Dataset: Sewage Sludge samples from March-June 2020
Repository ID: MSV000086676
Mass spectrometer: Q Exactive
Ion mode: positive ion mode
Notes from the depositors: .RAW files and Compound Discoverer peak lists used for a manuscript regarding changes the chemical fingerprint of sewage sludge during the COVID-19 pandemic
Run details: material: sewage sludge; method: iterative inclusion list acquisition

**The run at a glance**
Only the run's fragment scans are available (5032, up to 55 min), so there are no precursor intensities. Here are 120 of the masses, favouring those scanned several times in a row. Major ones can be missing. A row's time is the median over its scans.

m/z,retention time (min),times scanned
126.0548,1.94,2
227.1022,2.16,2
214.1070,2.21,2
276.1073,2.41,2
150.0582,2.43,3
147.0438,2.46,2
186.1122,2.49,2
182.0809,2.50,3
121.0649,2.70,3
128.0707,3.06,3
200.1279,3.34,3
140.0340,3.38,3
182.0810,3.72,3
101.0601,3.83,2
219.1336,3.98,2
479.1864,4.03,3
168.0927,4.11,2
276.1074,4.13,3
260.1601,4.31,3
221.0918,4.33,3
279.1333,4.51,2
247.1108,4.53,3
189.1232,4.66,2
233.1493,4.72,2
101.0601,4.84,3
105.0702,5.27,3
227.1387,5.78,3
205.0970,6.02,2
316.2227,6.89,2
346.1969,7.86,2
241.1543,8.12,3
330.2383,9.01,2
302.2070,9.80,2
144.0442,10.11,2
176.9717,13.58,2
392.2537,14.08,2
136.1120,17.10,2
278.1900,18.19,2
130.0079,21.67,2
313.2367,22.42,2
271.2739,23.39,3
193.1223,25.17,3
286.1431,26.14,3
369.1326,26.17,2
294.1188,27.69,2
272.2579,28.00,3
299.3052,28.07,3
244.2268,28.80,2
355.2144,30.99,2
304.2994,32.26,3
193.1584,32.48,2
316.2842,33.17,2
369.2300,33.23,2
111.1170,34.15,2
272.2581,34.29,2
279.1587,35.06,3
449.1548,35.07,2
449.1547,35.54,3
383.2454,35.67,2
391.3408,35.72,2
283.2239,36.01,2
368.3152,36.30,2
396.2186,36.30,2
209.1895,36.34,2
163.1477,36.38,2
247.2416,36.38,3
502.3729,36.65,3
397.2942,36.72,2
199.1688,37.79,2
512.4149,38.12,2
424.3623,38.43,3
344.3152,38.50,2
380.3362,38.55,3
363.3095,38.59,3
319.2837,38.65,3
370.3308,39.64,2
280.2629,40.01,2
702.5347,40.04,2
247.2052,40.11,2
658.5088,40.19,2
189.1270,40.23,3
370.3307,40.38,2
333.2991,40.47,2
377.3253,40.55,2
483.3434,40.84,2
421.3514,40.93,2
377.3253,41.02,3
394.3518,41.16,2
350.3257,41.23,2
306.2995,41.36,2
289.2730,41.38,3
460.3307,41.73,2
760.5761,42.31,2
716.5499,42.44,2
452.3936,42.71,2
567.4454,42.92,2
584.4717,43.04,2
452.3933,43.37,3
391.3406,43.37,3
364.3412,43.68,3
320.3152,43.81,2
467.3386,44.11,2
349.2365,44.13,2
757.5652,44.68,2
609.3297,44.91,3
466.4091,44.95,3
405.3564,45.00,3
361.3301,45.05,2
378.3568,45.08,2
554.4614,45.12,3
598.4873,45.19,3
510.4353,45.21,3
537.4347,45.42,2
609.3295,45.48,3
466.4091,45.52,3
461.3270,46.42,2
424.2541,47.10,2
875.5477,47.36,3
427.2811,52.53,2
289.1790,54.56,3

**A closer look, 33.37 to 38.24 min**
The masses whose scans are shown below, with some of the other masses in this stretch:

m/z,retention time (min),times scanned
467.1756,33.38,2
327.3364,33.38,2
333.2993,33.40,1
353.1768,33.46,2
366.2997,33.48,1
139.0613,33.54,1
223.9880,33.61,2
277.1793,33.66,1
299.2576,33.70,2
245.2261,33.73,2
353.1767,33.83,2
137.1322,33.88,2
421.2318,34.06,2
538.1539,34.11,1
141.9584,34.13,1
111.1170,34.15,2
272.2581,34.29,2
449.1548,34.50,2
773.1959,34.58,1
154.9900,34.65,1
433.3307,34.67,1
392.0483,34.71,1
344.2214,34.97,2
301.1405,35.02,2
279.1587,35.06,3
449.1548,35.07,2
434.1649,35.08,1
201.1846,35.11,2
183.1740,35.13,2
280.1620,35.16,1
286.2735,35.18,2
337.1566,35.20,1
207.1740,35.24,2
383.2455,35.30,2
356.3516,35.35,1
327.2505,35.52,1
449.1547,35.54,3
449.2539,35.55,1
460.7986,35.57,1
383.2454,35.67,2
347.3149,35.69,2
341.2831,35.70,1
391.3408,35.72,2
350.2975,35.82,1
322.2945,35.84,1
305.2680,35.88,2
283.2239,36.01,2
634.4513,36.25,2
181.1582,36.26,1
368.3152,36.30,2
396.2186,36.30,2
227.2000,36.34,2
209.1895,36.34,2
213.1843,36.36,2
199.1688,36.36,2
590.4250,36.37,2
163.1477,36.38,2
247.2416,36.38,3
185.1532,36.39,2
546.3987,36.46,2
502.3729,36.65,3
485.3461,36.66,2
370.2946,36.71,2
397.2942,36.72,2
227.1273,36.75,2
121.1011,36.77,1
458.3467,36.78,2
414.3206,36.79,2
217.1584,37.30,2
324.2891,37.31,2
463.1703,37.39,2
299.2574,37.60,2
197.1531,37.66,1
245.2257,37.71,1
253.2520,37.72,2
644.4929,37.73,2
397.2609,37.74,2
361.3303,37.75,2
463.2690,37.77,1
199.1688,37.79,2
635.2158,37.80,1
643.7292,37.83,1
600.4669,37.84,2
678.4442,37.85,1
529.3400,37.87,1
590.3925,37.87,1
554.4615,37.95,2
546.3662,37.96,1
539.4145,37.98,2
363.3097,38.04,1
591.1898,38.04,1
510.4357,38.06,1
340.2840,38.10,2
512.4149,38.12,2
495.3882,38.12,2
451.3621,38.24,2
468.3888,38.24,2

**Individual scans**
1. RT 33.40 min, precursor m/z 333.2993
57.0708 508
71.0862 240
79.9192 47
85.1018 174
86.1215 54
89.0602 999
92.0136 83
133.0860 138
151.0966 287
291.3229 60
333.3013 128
[M+H]+ of C19H40O4; a weak lead is 2-[2-(2-tridecoxyethoxy)ethoxy]ethanol, CCCCCCCCCCCCCOCCOCCOCCO or something close to it. Confidence 0.64.
Fragment ions:
57.0708 C4H9+
71.0862 C5H11+
85.1018 C6H13+
151.0966 C6H15O4+
333.3013 C19H41O4+ (precursor)

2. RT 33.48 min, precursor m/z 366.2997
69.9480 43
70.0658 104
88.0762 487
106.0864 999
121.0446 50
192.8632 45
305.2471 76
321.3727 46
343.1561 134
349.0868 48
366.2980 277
A weak lead: FA 18:3 amide of diethanolamine, C22H39NO3, [M+H]+. Confidence 0.64.
Fragment ions:
70.0658 C4H8N+
88.0762 C4H10NO+
106.0864 C4H12NO2+
366.2980 C22H40NO3+ (precursor)

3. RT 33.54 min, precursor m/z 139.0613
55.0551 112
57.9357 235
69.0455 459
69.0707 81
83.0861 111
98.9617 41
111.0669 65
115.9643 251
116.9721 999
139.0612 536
By mass alone: 111.0669 C4H7N4+.

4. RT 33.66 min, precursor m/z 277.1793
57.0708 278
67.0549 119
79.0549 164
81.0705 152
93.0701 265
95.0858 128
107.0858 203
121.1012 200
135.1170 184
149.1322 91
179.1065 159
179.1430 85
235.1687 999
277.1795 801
Composition C17H25O3+; not identified further. Confidence 1.00.
Fragment ions:
57.0708 C4H9+
67.0549 C5H7+
79.0549 C6H7+
81.0705 C6H9+
93.0701 C7H9+
95.0858 C7H11+
107.0858 C8H11+
121.1012 C9H13+
135.1170 C10H15+
149.1322 C11H17+
179.1065 C11H15O2+
179.1430 C12H19O+
277.1795 C17H25O3+ (precursor)

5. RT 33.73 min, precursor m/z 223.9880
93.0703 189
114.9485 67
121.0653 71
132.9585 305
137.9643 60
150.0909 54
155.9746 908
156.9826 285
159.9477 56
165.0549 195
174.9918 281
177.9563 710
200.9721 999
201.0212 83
Likely inorganic or metal-containing ion. Confidence 0.80.

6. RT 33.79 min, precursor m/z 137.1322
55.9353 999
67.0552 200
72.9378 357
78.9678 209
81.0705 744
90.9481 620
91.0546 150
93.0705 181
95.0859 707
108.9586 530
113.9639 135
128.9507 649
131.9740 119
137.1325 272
Best ion formula, uncertain: C10H17+.

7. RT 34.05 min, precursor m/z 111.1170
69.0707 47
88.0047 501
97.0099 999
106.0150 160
Best ion formula, uncertain: C8H15+. This spectrum alone may not be enough to confirm it. Much of the strong signal is not assigned to this ion.

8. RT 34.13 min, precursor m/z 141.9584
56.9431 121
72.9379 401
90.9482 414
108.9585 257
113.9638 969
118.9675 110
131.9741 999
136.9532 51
Likely inorganic or metal-containing ion. Confidence 0.80.

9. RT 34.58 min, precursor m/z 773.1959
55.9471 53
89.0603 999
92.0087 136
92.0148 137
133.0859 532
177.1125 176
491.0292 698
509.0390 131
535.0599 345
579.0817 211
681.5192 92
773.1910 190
By mass alone: 133.0859 C6H13O3+, 89.0603 C4H9O2+.

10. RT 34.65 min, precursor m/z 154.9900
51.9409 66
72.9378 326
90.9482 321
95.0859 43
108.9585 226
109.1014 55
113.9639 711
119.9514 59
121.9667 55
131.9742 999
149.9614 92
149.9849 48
Likely inorganic or metal-containing ion. Confidence 0.80.

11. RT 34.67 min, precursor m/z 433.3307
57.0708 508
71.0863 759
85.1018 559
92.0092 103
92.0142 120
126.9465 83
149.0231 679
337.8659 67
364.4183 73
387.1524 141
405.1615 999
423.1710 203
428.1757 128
Composition C27H45O4+; not identified further. Confidence 0.97. Class: Benzene and substituted derivatives. A better scan would help confirm this.
Fragment ions:
57.0708 C4H9+
71.0863 C5H11+
85.1018 C6H13+
149.0231 C8H5O3+

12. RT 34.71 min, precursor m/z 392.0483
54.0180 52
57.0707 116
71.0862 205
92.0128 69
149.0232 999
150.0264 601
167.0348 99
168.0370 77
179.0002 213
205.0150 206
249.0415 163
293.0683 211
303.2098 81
Not annotated.

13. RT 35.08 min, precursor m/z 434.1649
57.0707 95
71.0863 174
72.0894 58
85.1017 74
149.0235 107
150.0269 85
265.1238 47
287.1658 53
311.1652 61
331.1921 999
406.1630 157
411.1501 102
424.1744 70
By mass alone: 149.0235 C8H5O3+, 85.1017 C6H13+.

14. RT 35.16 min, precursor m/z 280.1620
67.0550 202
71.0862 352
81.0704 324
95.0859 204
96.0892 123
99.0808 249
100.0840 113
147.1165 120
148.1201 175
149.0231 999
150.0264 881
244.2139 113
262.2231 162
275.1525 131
Likely formula C16H22O4 ([M+H]+, ion C16H23O4+). The selected precursor is its M+1 isotope peak. Confidence 0.83.

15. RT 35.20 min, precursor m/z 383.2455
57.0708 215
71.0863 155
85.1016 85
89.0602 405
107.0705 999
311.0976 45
[M+H]+ of C18H38O6S; a weak lead is 2-(2-tetradecoxyethoxy)ethyl hydrogen sulfate, CCCCCCCCCCCCCCOCCOCCOS(=O)(=O)O or something close to it. Confidence 0.66.
Fragment ions:
57.0708 C4H9+
71.0863 C5H11+
85.1016 C6H13+
89.0602 C4H9O2+
107.0705 C4H11O3+

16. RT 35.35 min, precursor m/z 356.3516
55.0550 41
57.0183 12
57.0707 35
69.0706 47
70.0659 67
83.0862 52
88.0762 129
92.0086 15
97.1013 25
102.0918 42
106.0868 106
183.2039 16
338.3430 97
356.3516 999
[M+H]+ of C22H45NO2; a weak lead is n-oleyldiethanolamine, CCCCCCCCC=CCCCCCCCCN(CCO)CCO or something close to it. Confidence 0.51.
Fragment ions:
55.0550 C4H7+
57.0707 C4H9+
69.0706 C5H9+
70.0659 C4H8N+
83.0862 C6H11+
88.0762 C4H10NO+
97.1013 C7H13+
102.0918 C5H12NO+
106.0868 C4H12NO2+
338.3430 C22H44NO+
356.3516 C22H46NO2+ (precursor)
Ranked candidates for C22H45NO2 [M+H]+:
n-oleyldiethanolamine, CCCCCCCCC=CCCCCCCCCN(CCO)CCO 0.42
none of these 0.58

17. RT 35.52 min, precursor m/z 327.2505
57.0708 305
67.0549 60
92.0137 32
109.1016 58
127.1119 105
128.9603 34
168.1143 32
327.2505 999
By mass alone: 127.1119 C8H15O+, 109.1016 C8H13+.

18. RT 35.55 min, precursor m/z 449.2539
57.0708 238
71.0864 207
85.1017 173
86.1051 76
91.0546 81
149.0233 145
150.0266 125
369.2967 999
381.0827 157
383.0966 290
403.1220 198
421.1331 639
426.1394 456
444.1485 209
By mass alone: 149.0233 C8H5O3+, 91.0546 C7H7+, 85.1017 C6H13+.

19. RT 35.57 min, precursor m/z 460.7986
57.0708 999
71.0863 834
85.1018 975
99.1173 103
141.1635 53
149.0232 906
By mass alone: 99.1173 C7H15+, 85.1018 C6H13+.

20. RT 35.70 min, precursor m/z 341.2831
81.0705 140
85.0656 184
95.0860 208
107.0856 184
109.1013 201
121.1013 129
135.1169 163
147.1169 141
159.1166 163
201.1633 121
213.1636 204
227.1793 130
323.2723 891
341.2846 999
Composition C24H37O+; not identified further. Confidence 1.00.
Fragment ions:
81.0705 C6H9+
85.0656 C5H9O+
95.0860 C7H11+
107.0856 C8H11+
109.1013 C8H13+
121.1013 C9H13+
135.1169 C10H15+
147.1169 C11H15+
159.1166 C12H15+
201.1633 C15H21+
213.1636 C16H21+
227.1793 C17H23+
341.2846 C24H37O+ (precursor)
Ranked candidates:
CC(CCC=O)C1CCC2C3CCC4CC(O)CCC4(C)C3=CCC12C as [M+H-H2O]+ 0.04
CC(=O)CCCC1CCC2C3CC=C4CC(O)CCC4(C)C3CCC12C as [M+H-H2O]+ 0.03
Lithocholic acid, CC(CCC(=O)O)C1CCC2C3CCC4CC(O)CCC4(C)C3CCC12C as [M+H-2H2O]+ 0.03
none of these 0.90

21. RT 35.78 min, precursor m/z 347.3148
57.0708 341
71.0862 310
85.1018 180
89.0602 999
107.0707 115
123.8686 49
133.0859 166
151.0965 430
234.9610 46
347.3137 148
[M+H]+ of C20H42O4; a weak lead is 2-[2-(2-tetradecoxyethoxy)ethoxy]ethanol, CCCCCCCCCCCCCCOCCOCCOCCO or something close to it. Confidence 0.53.
Fragment ions:
57.0708 C4H9+
71.0862 C5H11+
85.1018 C6H13+
107.0707 C4H11O3+
151.0965 C6H15O4+
347.3137 C20H43O4+ (precursor)
Ranked candidates for C20H42O4 [M+H]+:
2-[2-(2-tetradecoxyethoxy)ethoxy]ethanol, CCCCCCCCCCCCCCOCCOCCOCCO 0.41
none of these 0.59

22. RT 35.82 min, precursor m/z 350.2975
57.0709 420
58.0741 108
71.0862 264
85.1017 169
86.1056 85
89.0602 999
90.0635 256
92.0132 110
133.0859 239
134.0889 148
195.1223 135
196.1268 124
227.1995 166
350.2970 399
[M+H]+ of C19H40O5; a weak lead is 2-[2-[2-(2-undecoxyethoxy)ethoxy]ethoxy]ethanol, CCCCCCCCCCCOCCOCCOCCOCCO or something close to it. The selected precursor is its M+1 isotope peak. Confidence 0.60.

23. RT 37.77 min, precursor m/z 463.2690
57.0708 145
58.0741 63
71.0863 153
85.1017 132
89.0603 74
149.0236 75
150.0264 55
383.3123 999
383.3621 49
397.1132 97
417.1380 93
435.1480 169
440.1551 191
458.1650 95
Best ion formula, uncertain: C21H44NaO7S+. Another ion of the same compound would help confirm this.

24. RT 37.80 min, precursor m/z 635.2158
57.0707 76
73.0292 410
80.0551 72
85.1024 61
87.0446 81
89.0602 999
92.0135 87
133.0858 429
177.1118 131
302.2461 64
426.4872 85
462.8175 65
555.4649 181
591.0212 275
By mass alone: 133.0858 C6H13O3+, 89.0602 C4H9O2+, 87.0446 C4H7O2+.

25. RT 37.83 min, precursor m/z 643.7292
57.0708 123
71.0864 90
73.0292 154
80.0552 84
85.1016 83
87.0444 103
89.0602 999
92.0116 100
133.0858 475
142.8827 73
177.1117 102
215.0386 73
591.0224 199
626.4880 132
By mass alone: 89.0602 C4H9O2+, 87.0444 C4H7O2+, 85.1016 C6H13+.

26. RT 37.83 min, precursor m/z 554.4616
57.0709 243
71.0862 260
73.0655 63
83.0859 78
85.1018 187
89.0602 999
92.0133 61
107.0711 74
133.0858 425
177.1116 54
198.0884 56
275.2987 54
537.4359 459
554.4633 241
[M+NH4]+ of C29H60O8; a weak lead is CCCCCCCCCCCCCCCOCCOCCOCCOCCOCCOCCOCCO or something close to it. Confidence 0.62.
Fragment ions:
57.0709 C4H9+
71.0862 C5H11+
73.0655 C4H9O+
83.0859 C6H11+
85.1018 C6H13+
107.0711 C4H11O3+
554.4633 C29H64NO8+ (precursor)

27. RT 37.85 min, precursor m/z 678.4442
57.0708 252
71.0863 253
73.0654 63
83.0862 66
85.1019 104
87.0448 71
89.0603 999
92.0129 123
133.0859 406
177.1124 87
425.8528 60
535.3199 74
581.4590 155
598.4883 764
By mass alone: 133.0859 C6H13O3+, 89.0603 C4H9O2+, 87.0448 C4H7O2+, 83.0862 C6H11+, 73.0654 C4H9O+.

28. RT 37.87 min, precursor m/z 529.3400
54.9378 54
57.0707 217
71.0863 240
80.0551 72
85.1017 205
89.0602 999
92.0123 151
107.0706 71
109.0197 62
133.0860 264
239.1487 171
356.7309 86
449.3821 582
Best ion formula, uncertain: C25H53O9S+. Another ion of the same compound would help confirm this. Confidence 0.77.
Fragment ions:
57.0707 C4H9+
71.0863 C5H11+
85.1017 C6H13+
89.0602 C4H9O2+
107.0706 C4H11O3+
133.0860 C6H13O3+
239.1487 C10H23O6+

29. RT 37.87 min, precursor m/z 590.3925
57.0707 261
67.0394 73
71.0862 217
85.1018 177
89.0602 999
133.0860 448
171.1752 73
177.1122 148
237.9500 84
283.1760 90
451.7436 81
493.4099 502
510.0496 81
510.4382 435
Mass differences fit SO3 to 510.4382. By mass alone: 171.1752 C11H23O+, 133.0860 C6H13O3+, 89.0602 C4H9O2+, 85.1018 C6H13+, 71.0862 C5H11+.

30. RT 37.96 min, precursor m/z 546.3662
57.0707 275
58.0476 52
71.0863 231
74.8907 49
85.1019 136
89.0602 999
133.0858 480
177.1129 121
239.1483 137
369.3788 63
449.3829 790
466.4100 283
[M+NH4]+ of C25H52O9S; probably CCCCCCCCCCCCCCCOCCOCCOCCOCCOCCOS(=O)(=O)O or a near isomer. Confidence 0.71. Class: Organic sulfuric acids and derivatives.
Fragment ions:
57.0707 C4H9+
71.0863 C5H11+
85.1019 C6H13+
89.0602 C4H9O2+
133.0858 C6H13O3+
177.1129 C8H17O4+

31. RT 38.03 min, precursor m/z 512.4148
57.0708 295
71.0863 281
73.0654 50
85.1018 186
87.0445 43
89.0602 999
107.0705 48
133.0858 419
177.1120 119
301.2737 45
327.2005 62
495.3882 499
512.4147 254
[M+NH4]+ of C26H54O8; a weak lead is Dodecylheptaglycol, CCCCCCCCCCCCOCCOCCOCCOCCOCCOCCOCCO or something close to it. Confidence 0.63.
Fragment ions:
57.0708 C4H9+
71.0863 C5H11+
73.0654 C4H9O+
85.1018 C6H13+
87.0445 C4H7O2+
89.0602 C4H9O2+
107.0705 C4H11O3+
133.0858 C6H13O3+
177.1120 C8H17O4+
512.4147 C26H58NO8+ (precursor)

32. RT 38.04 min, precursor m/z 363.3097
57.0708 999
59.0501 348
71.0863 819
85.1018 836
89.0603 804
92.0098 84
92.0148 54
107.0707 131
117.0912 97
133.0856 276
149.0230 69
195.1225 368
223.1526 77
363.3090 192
[M+H]+ of C20H42O5; probably 3,6,9,12-Tetraoxatetracosan-1-ol, CCCCCCCCCCCCOCCOCCOCCOCCO or a near isomer. Confidence 0.87.
Fragment ions:
57.0708 C4H9+
59.0501 C3H7O+
71.0863 C5H11+
85.1018 C6H13+
107.0707 C4H11O3+
117.0912 C6H13O2+
195.1225 C8H19O5+
363.3090 C20H43O5+ (precursor)

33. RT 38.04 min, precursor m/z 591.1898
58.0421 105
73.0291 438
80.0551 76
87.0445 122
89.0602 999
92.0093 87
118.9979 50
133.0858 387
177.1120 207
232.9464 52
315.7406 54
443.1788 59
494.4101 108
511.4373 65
By mass alone: 133.0858 C6H13O3+, 89.0602 C4H9O2+, 87.0445 C4H7O2+.

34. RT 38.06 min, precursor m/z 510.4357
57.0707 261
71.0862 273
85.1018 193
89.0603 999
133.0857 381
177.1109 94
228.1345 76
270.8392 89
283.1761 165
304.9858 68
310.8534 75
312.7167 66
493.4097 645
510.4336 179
[M+NH4]+ of C27H56O7; a weak lead is CCCCCCCCCCCCCCCOCCOCCOCCOCCOCCOCCO or something close to it. Confidence 0.52.
Fragment ions:
57.0707 C4H9+
71.0862 C5H11+
85.1018 C6H13+
283.1761 C12H27O7+
493.4097 C27H57O7+
510.4336 C27H60NO7+ (precursor)
Ranked candidates for C27H56O7 [M+NH4]+:
CCCCCCCCCCCCCCCOCCOCCOCCOCCOCCOCCO 0.35
none of these 0.65

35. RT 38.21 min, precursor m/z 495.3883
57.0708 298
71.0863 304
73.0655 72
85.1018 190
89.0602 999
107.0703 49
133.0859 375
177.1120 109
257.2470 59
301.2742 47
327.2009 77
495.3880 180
Elutes with scan 31, and the two masses fit one molecule, C26H54O8, as [M+NH4]+ there and [M+H]+ here. [M+H]+ of C26H54O8; a weak lead is Dodecylheptaglycol, CCCCCCCCCCCCOCCOCCOCCOCCOCCOCCOCCO or something close to it. Confidence 0.50. Class: Organooxygen compounds.
Fragment ions:
57.0708 C4H9+
71.0863 C5H11+
73.0655 C4H9O+
85.1018 C6H13+
89.0602 C4H9O2+
107.0703 C4H11O3+
133.0859 C6H13O3+
177.1120 C8H17O4+
301.2742 C18H37O3+
495.3880 C26H55O8+ (precursor)

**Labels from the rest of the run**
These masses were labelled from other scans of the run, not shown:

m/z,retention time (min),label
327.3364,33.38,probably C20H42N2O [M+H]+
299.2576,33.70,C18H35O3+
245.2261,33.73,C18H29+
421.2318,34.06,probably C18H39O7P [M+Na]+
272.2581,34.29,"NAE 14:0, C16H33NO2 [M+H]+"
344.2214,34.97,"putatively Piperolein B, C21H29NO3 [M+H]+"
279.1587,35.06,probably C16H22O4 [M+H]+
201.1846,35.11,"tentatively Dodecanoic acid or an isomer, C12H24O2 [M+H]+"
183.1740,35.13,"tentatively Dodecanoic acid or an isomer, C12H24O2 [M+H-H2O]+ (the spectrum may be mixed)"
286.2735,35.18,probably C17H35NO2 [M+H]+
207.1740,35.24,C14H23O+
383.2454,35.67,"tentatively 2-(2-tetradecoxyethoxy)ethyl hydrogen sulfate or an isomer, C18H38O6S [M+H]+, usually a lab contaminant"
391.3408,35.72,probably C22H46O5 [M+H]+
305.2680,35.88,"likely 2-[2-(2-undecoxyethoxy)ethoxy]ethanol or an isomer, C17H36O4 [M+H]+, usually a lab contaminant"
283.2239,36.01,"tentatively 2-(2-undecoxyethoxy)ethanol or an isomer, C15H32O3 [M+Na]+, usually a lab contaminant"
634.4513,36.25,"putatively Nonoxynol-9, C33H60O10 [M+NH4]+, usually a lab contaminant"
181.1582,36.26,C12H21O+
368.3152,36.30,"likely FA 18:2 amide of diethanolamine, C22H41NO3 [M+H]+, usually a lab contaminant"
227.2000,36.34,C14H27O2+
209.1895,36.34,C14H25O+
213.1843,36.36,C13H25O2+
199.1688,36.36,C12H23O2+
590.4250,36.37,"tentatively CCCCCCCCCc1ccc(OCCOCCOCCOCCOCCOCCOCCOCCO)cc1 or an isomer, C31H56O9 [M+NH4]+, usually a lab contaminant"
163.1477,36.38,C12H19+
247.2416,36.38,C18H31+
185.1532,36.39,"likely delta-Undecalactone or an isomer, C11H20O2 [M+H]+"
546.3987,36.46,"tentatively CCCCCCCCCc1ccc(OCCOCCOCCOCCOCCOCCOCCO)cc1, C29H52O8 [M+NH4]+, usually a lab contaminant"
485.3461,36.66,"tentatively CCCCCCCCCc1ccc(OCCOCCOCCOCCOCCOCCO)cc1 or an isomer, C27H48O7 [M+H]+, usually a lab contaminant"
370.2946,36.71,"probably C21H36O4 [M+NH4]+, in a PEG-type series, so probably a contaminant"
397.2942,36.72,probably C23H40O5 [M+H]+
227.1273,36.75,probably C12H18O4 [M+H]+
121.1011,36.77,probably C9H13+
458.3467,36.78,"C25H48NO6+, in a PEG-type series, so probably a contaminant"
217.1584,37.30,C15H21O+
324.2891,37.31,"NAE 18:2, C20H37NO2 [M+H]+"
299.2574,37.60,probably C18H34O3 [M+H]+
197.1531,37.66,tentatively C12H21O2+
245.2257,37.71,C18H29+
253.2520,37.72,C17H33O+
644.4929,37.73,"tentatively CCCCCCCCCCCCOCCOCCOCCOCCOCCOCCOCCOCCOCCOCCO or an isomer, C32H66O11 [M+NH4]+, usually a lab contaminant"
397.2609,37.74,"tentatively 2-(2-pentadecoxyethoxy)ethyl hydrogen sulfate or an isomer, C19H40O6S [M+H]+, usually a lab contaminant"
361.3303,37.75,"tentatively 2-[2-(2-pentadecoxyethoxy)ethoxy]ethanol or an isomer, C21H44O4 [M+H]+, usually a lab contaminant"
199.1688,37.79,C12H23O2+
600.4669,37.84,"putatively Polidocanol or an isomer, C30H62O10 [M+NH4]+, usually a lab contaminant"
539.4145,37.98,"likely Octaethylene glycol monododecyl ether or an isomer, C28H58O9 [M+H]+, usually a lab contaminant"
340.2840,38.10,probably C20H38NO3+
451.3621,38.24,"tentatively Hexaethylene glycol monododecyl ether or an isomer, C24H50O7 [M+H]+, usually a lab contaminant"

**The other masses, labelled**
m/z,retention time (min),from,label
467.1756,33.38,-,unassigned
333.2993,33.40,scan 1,"tentatively 2-[2-(2-tridecoxyethoxy)ethoxy]ethanol or an isomer, C19H40O4 [M+H]+, usually a lab contaminant"
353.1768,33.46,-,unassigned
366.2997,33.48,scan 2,"tentatively FA 18:3 amide of diethanolamine, C22H39NO3 [M+H]+, usually a lab contaminant"
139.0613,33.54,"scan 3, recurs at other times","unassigned (perhaps background, or a peak's tail)"
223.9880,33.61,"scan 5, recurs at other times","probably an inorganic or metal-containing ion (perhaps background, or a peak's tail)"
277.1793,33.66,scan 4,C17H25O3+
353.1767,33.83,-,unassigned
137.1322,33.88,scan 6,tentatively C10H17+
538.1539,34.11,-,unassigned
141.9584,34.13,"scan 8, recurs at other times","probably an inorganic or metal-containing ion (perhaps background, or a peak's tail)"
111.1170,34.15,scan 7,tentatively C8H15+ (the spectrum may be mixed)
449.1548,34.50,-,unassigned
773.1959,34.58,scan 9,unassigned
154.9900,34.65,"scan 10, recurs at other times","probably an inorganic or metal-containing ion (perhaps background, or a peak's tail)"
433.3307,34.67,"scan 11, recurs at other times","probably C27H45O4+ (perhaps background, or a peak's tail)"
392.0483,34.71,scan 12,unassigned
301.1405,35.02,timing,probably [M+Na]+ of the molecule that gives 279.1587 (C16H22O4)
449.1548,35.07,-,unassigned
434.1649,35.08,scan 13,unassigned
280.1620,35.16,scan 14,perhaps an isotope peak of C16H23O4+
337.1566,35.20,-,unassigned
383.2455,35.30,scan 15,"tentatively 2-(2-tetradecoxyethoxy)ethyl hydrogen sulfate or an isomer, C18H38O6S [M+H]+, usually a lab contaminant"
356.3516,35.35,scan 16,"tentatively n-oleyldiethanolamine or an isomer, C22H45NO2 [M+H]+, usually a lab contaminant"
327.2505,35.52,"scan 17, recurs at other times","unassigned (perhaps background, or a peak's tail)"
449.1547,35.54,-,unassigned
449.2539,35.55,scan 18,unassigned
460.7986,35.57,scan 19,unassigned
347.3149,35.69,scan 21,"tentatively 2-[2-(2-tetradecoxyethoxy)ethoxy]ethanol or an isomer, C20H42O4 [M+H]+, usually a lab contaminant"
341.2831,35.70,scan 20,C24H37O+
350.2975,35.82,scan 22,perhaps an isotope peak of C19H41O5+
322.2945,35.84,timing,"probably [M+NH4]+ of the molecule that gives 305.2680 (likely 2-[2-(2-undecoxyethoxy)ethoxy]ethanol or an isomer), usually a lab contaminant"
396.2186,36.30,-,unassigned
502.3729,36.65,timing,"probably [M+NH4]+ of the molecule that gives 485.3461 (tentatively CCCCCCCCCc1ccc(OCCOCCOCCOCCOCCOCCO)cc1 or an isomer), usually a lab contaminant"
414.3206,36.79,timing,probably [M+NH4]+ of the molecule that gives 397.2942 (C23H40O5)
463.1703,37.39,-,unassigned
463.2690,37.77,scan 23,tentatively C21H44NaO7S+
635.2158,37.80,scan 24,unassigned
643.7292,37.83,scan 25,unassigned
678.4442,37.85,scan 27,unassigned
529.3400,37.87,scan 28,tentatively C25H53O9S+
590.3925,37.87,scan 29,unassigned
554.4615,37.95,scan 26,"tentatively CCCCCCCCCCCCCCCOCCOCCOCCOCCOCCOCCOCCO or an isomer, C29H60O8 [M+NH4]+, usually a lab contaminant"
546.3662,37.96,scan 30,"likely CCCCCCCCCCCCCCCOCCOCCOCCOCCOCCOS(=O)(=O)O or an isomer, C25H52O9S [M+NH4]+, usually a lab contaminant"
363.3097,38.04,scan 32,"likely 3,6,9,12-Tetraoxatetracosan-1-ol or an isomer, C20H42O5 [M+H]+, usually a lab contaminant"
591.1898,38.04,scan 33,unassigned
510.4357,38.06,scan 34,"tentatively CCCCCCCCCCCCCCCOCCOCCOCCOCCOCCOCCO or an isomer, C27H56O7 [M+NH4]+, usually a lab contaminant"
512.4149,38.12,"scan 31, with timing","probably [M+NH4]+ of the molecule that gives 495.3882 (tentatively Dodecylheptaglycol or an isomer), usually a lab contaminant"
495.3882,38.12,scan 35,"tentatively Dodecylheptaglycol or an isomer, C26H54O8 [M+H]+, usually a lab contaminant"
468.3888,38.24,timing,"probably [M+NH4]+ of the molecule that gives 451.3621 (tentatively Hexaethylene glycol monododecyl ether or an isomer), usually a lab contaminant"

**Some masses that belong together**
- At 35.06 min, 2 masses probably come from one molecule, C16H22O4: 279.1587 [M+H]+ and 301.1405 [M+Na]+.
- At 35.88 min, 2 masses probably come from one molecule, likely 2-[2-(2-undecoxyethoxy)ethoxy]ethanol or an isomer (C17H36O4), usually a lab contaminant: 305.2680 [M+H]+ and 322.2945 [M+NH4]+.
- At 36.66 min, 2 masses probably come from one molecule, tentatively CCCCCCCCCc1ccc(OCCOCCOCCOCCOCCOCCO)cc1 or an isomer (C27H48O7), usually a lab contaminant: 485.3461 [M+H]+ and 502.3729 [M+NH4]+.
- At 36.72 min, 2 masses probably come from one molecule, C23H40O5: 397.2942 [M+H]+ and 414.3206 [M+NH4]+.
- At 38.12 min, 2 masses probably come from one molecule, tentatively Dodecylheptaglycol or an isomer (C26H54O8), usually a lab contaminant: 495.3882 [M+H]+ and 512.4149 [M+NH4]+.
- At 38.24 min, 2 masses probably come from one molecule, tentatively Hexaethylene glycol monododecyl ether or an isomer (C24H50O7), usually a lab contaminant: 451.3621 [M+H]+ and 468.3888 [M+NH4]+.